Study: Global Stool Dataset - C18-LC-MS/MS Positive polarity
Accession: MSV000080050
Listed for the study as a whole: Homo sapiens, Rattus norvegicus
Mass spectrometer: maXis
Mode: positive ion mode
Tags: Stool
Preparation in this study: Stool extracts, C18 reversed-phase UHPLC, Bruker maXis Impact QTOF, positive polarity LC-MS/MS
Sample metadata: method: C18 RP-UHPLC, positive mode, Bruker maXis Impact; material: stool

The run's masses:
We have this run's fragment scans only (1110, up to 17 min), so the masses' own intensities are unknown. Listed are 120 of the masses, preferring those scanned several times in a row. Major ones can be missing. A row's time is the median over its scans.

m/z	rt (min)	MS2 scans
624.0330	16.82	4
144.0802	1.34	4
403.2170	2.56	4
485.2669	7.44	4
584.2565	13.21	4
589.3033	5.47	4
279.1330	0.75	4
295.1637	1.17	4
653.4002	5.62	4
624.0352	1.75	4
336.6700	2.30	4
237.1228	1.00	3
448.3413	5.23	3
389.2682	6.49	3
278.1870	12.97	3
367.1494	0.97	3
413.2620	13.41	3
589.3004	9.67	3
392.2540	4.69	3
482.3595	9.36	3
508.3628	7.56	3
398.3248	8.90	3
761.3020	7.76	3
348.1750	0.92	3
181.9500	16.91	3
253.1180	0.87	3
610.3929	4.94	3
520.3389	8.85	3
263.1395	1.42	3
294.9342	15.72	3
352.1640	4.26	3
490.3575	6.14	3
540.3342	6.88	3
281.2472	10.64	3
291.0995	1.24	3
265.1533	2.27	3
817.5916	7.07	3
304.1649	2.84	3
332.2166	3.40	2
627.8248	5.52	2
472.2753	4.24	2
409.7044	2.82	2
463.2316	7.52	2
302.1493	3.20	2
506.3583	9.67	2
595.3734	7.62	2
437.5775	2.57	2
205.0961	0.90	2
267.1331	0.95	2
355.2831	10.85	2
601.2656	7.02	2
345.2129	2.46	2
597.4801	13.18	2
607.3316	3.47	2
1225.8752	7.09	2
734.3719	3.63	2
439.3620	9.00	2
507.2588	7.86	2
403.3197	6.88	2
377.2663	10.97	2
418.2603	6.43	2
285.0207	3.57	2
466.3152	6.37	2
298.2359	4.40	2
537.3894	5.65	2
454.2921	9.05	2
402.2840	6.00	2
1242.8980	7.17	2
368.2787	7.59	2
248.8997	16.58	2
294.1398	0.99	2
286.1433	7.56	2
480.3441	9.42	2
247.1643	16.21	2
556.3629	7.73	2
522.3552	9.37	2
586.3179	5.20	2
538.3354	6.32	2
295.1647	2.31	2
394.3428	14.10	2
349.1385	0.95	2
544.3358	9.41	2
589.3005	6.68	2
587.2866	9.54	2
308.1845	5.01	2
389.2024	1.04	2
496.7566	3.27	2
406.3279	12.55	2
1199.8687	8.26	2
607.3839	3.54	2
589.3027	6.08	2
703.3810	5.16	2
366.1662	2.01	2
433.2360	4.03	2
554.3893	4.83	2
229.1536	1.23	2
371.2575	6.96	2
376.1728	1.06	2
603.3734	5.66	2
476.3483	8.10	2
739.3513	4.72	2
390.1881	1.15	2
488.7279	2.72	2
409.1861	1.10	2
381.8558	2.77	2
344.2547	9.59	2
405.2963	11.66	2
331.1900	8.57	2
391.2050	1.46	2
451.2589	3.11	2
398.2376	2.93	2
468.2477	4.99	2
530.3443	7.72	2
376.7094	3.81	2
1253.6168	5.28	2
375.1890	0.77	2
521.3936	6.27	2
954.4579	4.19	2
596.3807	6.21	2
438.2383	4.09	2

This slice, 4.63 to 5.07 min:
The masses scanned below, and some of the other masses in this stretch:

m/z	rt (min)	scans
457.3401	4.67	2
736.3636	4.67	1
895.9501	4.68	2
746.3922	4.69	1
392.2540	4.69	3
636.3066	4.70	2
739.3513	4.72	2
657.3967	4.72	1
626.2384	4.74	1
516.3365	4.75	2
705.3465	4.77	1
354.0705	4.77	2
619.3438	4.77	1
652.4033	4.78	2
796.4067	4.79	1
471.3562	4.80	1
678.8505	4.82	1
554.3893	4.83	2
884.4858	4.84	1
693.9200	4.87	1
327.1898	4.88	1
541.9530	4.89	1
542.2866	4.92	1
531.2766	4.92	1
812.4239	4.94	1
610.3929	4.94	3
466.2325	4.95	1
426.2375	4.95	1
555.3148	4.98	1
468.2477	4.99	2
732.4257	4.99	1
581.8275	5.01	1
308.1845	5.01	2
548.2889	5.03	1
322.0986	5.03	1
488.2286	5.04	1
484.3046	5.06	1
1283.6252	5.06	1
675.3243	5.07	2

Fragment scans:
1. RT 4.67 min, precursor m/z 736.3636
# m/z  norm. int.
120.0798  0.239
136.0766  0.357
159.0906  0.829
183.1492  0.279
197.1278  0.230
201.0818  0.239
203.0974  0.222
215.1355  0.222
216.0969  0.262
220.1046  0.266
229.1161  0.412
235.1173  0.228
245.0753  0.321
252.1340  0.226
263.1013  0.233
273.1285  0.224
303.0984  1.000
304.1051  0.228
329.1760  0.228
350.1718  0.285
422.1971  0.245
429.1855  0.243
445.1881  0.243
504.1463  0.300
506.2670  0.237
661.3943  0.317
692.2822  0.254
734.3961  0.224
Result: Fragments with one fitting formula: 159.0906 C10H11N2+, 120.0798 C8H10N+.

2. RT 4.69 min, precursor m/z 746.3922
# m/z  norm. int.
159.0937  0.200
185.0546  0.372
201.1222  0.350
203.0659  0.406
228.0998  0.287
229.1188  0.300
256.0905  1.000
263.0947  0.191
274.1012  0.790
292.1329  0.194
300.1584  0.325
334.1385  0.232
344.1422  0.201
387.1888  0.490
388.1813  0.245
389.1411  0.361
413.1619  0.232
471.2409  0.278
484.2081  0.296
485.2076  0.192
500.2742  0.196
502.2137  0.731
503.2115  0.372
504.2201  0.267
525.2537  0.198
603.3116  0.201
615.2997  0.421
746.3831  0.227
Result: Unknown.

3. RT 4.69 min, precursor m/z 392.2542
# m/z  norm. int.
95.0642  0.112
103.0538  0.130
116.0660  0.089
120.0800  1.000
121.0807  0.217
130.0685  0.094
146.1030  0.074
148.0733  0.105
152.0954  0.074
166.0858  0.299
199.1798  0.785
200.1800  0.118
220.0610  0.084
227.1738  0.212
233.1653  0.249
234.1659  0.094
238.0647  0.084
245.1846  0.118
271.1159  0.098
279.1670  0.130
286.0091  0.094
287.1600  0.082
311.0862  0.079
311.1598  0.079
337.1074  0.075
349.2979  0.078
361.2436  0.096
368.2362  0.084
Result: C21H34N3O4+; most likely C21H33N3O4 as [M+H]+. No structure assigned. (p = 0.78).
Peak assignments: 279.1670 C15H23N2O3+ (loss of C6H11NO); 245.1846 C12H25N2O3+ (loss of C9H9NO); 227.1738 C12H23N2O2+ (loss of C9H11NO2); 199.1798 C11H23N2O+ (loss of C10H11NO3); 166.0858 C9H12NO2+; 120.0800 C8H10N+; 103.0538 C8H7+
Chance of each structure for C21H33N3O4 [M+H]+: Leu-Leu-Phe, CC(C)CC(N)C(=O)NC(CC(C)C)C(=O)NC(Cc1ccccc1)C(=O)O: 0.20; Leu-Phe-Leu, CC(C)CC(N)C(=O)NC(Cc1ccccc1)C(=O)NC(CC(C)C)C(=O)O: 0.10; Phe-Leu-Leu, CC(C)CC(NC(=O)C(CC(C)C)NC(=O)C(N)Cc1ccccc1)C(=O)O: 0.08; Phe-Leu-Ile, CCC(C)C(NC(=O)C(CC(C)C)NC(=O)C(N)Cc1ccccc1)C(=O)O: 0.04; Ile-Leu-Phe, CCC(C)C(N)C(=O)NC(CC(C)C)C(=O)NC(Cc1ccccc1)C(=O)O: 0.03; not listed: 0.55

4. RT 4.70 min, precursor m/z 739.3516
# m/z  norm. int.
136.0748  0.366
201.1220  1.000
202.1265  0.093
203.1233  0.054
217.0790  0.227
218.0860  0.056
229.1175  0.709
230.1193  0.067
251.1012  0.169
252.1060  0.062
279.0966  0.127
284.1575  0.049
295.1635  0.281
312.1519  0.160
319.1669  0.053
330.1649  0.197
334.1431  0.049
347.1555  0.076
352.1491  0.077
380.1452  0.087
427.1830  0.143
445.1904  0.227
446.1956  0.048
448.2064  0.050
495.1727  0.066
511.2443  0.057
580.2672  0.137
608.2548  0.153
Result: C33H51N6O13+; most likely C33H50N6O13 as [M+H]+. No structure assigned. (p = 0.98). Class: Polypeptides.
Peak assignments: 580.2672 C24H42N3O13+ (loss of C9H9N3); 495.1727 C21H27N4O10+; 448.2064 C22H30N3O7+; 427.1830 C23H27N2O6+; 352.1491 C16H22N3O6+; 330.1649 C14H24N3O6+; 218.0860 C6H12N5O4+; 217.0790 C6H11N5O4+•; 203.1233 C6H15N6O2+; 201.1220 C9H17N2O3+; 136.0748 C8H10NO+

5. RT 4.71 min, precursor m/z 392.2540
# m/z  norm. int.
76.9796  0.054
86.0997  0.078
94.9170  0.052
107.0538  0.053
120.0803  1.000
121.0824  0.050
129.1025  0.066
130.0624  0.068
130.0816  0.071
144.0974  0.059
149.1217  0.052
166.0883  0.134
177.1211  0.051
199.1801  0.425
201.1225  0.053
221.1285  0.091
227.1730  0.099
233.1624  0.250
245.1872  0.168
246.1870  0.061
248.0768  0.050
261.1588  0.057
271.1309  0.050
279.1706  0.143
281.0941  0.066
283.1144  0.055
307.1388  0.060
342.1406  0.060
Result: C21H34N3O4+; most likely C21H33N3O4 as [M+H]+. No structure assigned. (p = 0.78).
Peak assignments: 279.1706 C15H23N2O3+ (loss of C6H11NO); 261.1588 C15H21N2O2+ (loss of C6H13NO2); 233.1624 C14H21N2O+ (loss of C7H13NO3); 227.1730 C12H23N2O2+ (loss of C9H11NO2); 221.1285 C12H17N2O2+ (loss of C9H17NO2); 201.1225 C9H17N2O3+ (loss of C12H17NO); 199.1801 C11H23N2O+ (loss of C10H11NO3); 129.1025 C6H13N2O+; 120.0803 C8H10N+
Chance of each structure for C21H33N3O4 [M+H]+: Phe-Leu-Leu, CC(C)CC(NC(=O)C(CC(C)C)NC(=O)C(N)Cc1ccccc1)C(=O)O: 0.05; Leu-Leu-Phe, CC(C)CC(N)C(=O)NC(CC(C)C)C(=O)NC(Cc1ccccc1)C(=O)O: 0.05; Ile-Phe-Leu, CCC(C)C(N)C(=O)NC(Cc1ccccc1)C(=O)NC(CC(C)C)C(=O)O: 0.04; not listed: 0.86

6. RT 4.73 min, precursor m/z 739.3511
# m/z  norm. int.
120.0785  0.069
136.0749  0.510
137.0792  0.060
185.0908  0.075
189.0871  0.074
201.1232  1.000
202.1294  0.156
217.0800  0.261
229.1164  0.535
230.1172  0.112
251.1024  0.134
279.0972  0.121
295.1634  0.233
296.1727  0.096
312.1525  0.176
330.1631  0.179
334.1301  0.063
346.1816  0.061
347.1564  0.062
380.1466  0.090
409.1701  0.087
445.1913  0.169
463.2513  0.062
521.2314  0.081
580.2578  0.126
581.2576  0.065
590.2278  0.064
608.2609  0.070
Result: C33H51N6O13+; most likely C33H50N6O13 as [M+H]+. No structure assigned. (p = 0.94). Class: Polypeptides.
Peak assignments: 580.2578 C26H38N5O10+ (loss of C7H13NO3); 346.1816 C11H28N3O9+; 330.1631 C14H24N3O6+; 312.1525 C14H22N3O5+; 229.1164 C10H17N2O4+; 217.0800 C8H13N2O5+; 201.1232 C9H17N2O3+; 185.0908 C8H13N2O3+; 136.0749 C8H10NO+

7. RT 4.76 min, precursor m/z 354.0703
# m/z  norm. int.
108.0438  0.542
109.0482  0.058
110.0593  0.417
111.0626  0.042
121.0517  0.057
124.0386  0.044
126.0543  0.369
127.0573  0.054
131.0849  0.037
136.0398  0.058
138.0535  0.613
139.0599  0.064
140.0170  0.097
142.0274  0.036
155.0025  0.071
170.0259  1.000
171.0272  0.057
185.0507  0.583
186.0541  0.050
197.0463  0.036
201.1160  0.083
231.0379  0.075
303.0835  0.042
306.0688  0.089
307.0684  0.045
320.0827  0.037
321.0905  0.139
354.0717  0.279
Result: Formula C15H13F2N3O3S, ion [M+H]+. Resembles 4'-O-Demethyl pantoprazole sulfide (COc1c(CSc2nc3ccc(OC(F)F)cc3[nH]2)[nH]ccc1=O) but not peak for peak; possibly an isomer.
Peak assignments: 354.0717 precursor; 321.0905 C15H13F2N3O3+•; 320.0827 C15H12F2N3O3+ (loss of H2S); 170.0259 C7H8NO2S+ (loss of C8H6F2N2O); 140.0170 C3H7FNO2S+; 138.0535 C7H8NO2+; 136.0398 C4H7FNO3+; 124.0386 C6H6NO2+; 110.0593 C6H8NO+; 108.0438 C6H6NO+

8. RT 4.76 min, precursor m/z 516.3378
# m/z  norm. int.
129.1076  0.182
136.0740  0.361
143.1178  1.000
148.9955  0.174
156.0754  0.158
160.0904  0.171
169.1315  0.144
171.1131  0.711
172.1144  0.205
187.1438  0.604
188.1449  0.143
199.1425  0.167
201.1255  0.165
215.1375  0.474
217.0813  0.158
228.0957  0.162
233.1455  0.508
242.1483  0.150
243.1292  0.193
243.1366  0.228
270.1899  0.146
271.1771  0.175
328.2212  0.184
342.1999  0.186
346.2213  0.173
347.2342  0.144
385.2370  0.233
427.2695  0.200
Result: Fragments with one fitting formula: 156.0754 C6H10N3O2+, 143.1178 C7H15N2O+.

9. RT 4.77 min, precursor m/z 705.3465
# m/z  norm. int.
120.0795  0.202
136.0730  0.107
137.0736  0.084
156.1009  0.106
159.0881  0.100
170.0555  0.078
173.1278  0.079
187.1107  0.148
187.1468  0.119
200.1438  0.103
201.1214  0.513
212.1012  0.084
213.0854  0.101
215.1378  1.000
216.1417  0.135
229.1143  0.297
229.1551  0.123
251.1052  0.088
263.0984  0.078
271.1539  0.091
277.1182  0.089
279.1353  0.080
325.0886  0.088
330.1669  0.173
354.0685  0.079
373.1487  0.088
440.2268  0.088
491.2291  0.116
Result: Fragments with one fitting formula: 120.0795 C8H10N+.

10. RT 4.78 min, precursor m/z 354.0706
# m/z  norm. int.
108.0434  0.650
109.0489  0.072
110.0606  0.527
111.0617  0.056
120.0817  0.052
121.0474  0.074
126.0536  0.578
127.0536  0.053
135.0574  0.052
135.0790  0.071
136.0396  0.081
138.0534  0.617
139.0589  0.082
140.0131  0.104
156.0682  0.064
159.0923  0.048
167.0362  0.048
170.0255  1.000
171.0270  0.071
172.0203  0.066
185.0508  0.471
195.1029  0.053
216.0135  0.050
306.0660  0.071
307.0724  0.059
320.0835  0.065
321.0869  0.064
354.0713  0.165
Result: C15H13F2N3O3S, [M+H]+: 4'-O-Demethyl pantoprazole sulfide or an isomer (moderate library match). COc1c(CSc2nc3ccc(OC(F)F)cc3[nH]2)[nH]ccc1=O.
Peak assignments: 354.0713 precursor; 320.0835 C15H12F2N3O3+ (loss of H2S); 306.0660 C14H10F2N3O3+ (loss of CH4S); 170.0255 C7H8NO2S+ (loss of C8H6F2N2O); 138.0534 C7H8NO2+; 126.0536 C6H8NO2+; 121.0474 C5H10FS+; 110.0606 C3H9FNO2+; 108.0434 C6H6NO+

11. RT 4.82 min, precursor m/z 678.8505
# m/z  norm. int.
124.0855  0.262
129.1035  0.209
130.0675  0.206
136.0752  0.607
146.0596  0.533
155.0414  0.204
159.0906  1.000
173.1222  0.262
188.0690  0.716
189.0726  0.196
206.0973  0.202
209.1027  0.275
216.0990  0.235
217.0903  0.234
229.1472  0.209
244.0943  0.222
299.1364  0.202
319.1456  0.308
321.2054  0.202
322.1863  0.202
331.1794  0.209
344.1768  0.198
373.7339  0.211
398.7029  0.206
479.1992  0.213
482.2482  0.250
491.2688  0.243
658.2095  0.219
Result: Fragments with one fitting formula: 159.0906 C10H11N2+, 124.0855 C6H10N3+.

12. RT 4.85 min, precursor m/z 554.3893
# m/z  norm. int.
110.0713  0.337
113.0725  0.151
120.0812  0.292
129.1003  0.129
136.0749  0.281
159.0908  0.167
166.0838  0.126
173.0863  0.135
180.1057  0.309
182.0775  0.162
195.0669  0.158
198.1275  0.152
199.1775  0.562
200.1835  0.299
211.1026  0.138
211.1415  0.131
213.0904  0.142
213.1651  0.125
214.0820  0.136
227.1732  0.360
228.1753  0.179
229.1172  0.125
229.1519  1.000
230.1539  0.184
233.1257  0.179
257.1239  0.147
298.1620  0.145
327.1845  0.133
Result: C28H52N5O6+; most likely C28H51N5O6 as [M+H]+. No structure assigned. (p = 0.91). Class: Polypeptides. A better scan would help confirm this.
Peak assignments: 257.1239 C10H17N4O4+; 229.1172 C10H17N2O4+; 227.1732 C12H23N2O2+; 214.0820 C8H12N3O4+; 213.0904 C14H13O2+; 211.1026 C5H15N4O5+; 198.1275 C14H16N+; 195.0669 C13H9NO+•; 166.0838 C7H10N4O+•; 159.0908 C10H11N2+; 136.0749 C8H10NO+; 110.0713 C5H8N3+

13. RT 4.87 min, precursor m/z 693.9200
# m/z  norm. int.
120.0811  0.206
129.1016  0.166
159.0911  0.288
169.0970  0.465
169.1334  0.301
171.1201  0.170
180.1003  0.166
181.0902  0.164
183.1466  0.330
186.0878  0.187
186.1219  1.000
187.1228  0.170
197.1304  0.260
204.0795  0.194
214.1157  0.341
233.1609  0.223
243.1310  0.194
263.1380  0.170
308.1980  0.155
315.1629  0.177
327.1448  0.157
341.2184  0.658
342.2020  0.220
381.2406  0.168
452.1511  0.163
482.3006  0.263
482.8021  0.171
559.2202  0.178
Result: Fragments with one fitting formula: 169.1334 C9H17N2O+, 120.0811 C8H10N+.

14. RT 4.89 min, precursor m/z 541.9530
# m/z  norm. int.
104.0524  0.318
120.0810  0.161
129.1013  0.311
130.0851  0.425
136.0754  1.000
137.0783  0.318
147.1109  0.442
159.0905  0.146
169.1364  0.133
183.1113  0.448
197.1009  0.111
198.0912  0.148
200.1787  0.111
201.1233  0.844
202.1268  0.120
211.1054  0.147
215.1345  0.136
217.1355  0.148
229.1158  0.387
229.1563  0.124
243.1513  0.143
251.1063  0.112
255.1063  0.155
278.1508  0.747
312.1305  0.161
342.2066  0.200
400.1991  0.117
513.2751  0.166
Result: Fragments with one fitting formula: 159.0905 C10H11N2+, 147.1109 C6H15N2O2+, 136.0754 C8H10NO+, 120.0810 C8H10N+.

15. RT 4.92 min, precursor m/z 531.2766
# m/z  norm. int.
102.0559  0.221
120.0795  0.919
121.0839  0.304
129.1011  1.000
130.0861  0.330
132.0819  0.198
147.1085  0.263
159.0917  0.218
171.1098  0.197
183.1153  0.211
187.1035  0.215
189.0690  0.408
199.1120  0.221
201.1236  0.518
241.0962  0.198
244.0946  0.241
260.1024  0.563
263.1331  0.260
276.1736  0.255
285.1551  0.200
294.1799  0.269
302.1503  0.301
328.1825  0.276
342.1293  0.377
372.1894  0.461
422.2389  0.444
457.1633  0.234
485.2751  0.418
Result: Fragments with one fitting formula: 130.0861 C6H12NO2+, 120.0795 C8H10N+.

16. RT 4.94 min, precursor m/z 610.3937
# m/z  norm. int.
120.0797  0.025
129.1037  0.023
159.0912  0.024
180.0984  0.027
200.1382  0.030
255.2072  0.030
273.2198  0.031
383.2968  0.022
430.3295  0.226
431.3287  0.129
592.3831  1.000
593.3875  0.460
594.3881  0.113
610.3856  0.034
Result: C33H56NO9+; most likely C33H55NO9 as [M+H]+. No structure assigned. (p = 0.94). Class: Steroids and steroid derivatives.
Peak assignments: 610.3856 precursor; 592.3831 C33H54NO8+ (loss of H2O); 431.3287 C31H43O+; 430.3295 C27H44NO3+ (loss of C6H12O6)

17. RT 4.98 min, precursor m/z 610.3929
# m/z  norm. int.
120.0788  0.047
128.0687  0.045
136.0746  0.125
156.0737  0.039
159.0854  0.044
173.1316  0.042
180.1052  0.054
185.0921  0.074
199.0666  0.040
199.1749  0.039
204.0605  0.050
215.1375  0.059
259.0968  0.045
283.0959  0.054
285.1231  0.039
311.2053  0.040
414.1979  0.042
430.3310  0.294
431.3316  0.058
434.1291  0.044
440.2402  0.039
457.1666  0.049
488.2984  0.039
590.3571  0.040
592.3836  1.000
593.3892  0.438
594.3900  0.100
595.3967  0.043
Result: Ion formula probably C33H56NO9+. (p = 0.86). Class: Steroids and steroid derivatives.
Peak assignments: 592.3836 C33H54NO8+ (loss of H2O); 430.3310 C27H44NO3+ (loss of C6H12O6); 283.0959 C17H15O4+; 173.1316 C13H17+; 136.0746 C8H10NO+

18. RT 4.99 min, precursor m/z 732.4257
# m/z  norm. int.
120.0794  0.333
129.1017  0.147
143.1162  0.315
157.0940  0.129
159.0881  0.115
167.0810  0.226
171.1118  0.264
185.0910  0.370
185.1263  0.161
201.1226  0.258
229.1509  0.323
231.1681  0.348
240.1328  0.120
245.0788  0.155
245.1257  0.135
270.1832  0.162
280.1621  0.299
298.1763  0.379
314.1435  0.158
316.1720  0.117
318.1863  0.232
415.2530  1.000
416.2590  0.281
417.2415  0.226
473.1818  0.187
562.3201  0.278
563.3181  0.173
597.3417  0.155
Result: Fragments with one fitting formula: 120.0794 C8H10N+.

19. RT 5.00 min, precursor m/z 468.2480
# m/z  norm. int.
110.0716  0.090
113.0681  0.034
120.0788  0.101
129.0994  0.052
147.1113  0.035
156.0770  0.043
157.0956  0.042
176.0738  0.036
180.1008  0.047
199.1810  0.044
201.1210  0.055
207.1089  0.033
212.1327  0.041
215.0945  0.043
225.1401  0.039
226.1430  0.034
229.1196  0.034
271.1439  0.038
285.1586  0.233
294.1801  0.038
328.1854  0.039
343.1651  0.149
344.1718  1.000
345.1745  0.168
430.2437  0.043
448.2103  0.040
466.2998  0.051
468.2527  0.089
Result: Ion formula probably C26H34N3O5+. Possibly formed in the source. (p = 0.84).
Peak assignments: 344.1718 C19H24N2O4+•; 285.1586 C17H21N2O2+ (loss of C9H13NO3); 201.1210 C9H17N2O3+; 180.1008 C10H14NO2+; 157.0956 C7H13N2O2+

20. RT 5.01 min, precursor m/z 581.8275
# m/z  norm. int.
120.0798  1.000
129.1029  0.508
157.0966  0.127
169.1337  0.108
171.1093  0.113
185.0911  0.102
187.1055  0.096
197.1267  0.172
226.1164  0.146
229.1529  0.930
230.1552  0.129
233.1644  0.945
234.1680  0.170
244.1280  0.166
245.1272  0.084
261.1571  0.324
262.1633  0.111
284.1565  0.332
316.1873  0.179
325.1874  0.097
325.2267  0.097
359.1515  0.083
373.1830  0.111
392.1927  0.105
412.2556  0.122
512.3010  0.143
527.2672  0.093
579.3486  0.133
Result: Fragments with one fitting formula: 169.1337 C9H17N2O+, 120.0798 C8H10N+.

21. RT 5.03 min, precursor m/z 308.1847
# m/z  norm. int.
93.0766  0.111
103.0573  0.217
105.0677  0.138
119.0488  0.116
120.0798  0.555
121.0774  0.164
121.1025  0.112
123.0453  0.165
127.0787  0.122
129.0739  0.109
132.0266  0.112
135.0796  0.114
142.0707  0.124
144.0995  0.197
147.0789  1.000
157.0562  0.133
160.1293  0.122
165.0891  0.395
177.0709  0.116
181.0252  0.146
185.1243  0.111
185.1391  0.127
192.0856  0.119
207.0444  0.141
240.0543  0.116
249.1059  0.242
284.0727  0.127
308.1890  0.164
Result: C17H26NO4+; most likely C17H25NO4 as [M+H]+. No structure assigned. Much of the strong signal is not assigned to this ion.

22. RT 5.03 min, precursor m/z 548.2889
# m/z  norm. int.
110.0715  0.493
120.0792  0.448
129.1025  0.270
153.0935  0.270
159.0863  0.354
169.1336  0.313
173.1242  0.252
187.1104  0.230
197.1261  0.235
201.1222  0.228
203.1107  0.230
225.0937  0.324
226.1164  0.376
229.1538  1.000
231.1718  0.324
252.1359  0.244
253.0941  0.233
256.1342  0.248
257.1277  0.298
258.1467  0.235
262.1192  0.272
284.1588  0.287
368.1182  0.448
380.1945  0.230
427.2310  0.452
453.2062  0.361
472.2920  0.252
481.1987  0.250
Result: Fragments with one fitting formula: 169.1336 C9H17N2O+, 129.1025 C6H13N2O+.

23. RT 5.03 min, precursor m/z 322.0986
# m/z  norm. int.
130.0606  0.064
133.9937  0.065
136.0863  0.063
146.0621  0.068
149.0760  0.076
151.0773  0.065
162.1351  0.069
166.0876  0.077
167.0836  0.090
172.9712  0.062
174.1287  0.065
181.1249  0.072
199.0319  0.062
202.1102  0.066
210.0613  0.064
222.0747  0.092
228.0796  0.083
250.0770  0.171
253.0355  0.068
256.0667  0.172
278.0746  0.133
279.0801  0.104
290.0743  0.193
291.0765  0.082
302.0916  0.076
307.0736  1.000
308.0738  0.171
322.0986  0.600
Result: C15H14F2N3O3+; most likely C15H13F2N3O3 as [M+H]+. No structure assigned. A better scan would help confirm this. (p = 0.82).
Peak assignments: 322.0986 precursor; 307.0736 C14H11F2N3O3+•; 302.0916 C15H13FN3O3+ (loss of HF); 256.0667 C14H8F2N3+; 228.0796 C14H11FNO+ (loss of CH3FN2O2); 167.0836 C13H11+ (loss of C2H3F2N3O3); 130.0606 C4H8N3O2+ (loss of C11H6F2O)

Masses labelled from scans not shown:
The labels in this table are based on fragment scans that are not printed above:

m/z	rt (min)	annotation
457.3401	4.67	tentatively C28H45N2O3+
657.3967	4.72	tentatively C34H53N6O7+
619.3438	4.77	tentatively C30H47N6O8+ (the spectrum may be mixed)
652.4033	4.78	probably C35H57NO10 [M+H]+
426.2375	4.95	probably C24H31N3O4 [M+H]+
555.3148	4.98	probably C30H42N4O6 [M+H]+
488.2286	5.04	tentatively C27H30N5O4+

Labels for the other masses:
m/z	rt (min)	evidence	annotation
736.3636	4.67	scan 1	unknown
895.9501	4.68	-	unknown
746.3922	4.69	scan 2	unknown
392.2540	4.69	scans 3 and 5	probably C21H33N3O4 [M+H]+
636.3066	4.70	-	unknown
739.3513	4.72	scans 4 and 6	probably C33H50N6O13 [M+H]+
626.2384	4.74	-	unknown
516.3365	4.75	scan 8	unknown
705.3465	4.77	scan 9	unknown
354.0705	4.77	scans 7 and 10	tentatively 4'-O-Demethyl pantoprazole sulfide or an isomer, C15H13F2N3O3S [M+H]+
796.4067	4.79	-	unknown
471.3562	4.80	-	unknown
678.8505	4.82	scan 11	unknown
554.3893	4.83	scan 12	probably C28H51N5O6 [M+H]+
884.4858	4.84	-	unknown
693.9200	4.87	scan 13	unknown
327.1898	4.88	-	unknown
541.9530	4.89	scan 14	unknown
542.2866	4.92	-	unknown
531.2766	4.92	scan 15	unknown
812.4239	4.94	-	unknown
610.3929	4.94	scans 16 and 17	probably C33H55NO9 [M+H]+
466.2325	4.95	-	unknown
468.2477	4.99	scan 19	tentatively C26H34N3O5+
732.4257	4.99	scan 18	unknown
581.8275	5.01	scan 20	unknown
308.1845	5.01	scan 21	probably C17H25NO4 [M+H]+ (the spectrum may be mixed)
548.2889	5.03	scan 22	unknown
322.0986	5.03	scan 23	probably C15H13F2N3O3 [M+H]+
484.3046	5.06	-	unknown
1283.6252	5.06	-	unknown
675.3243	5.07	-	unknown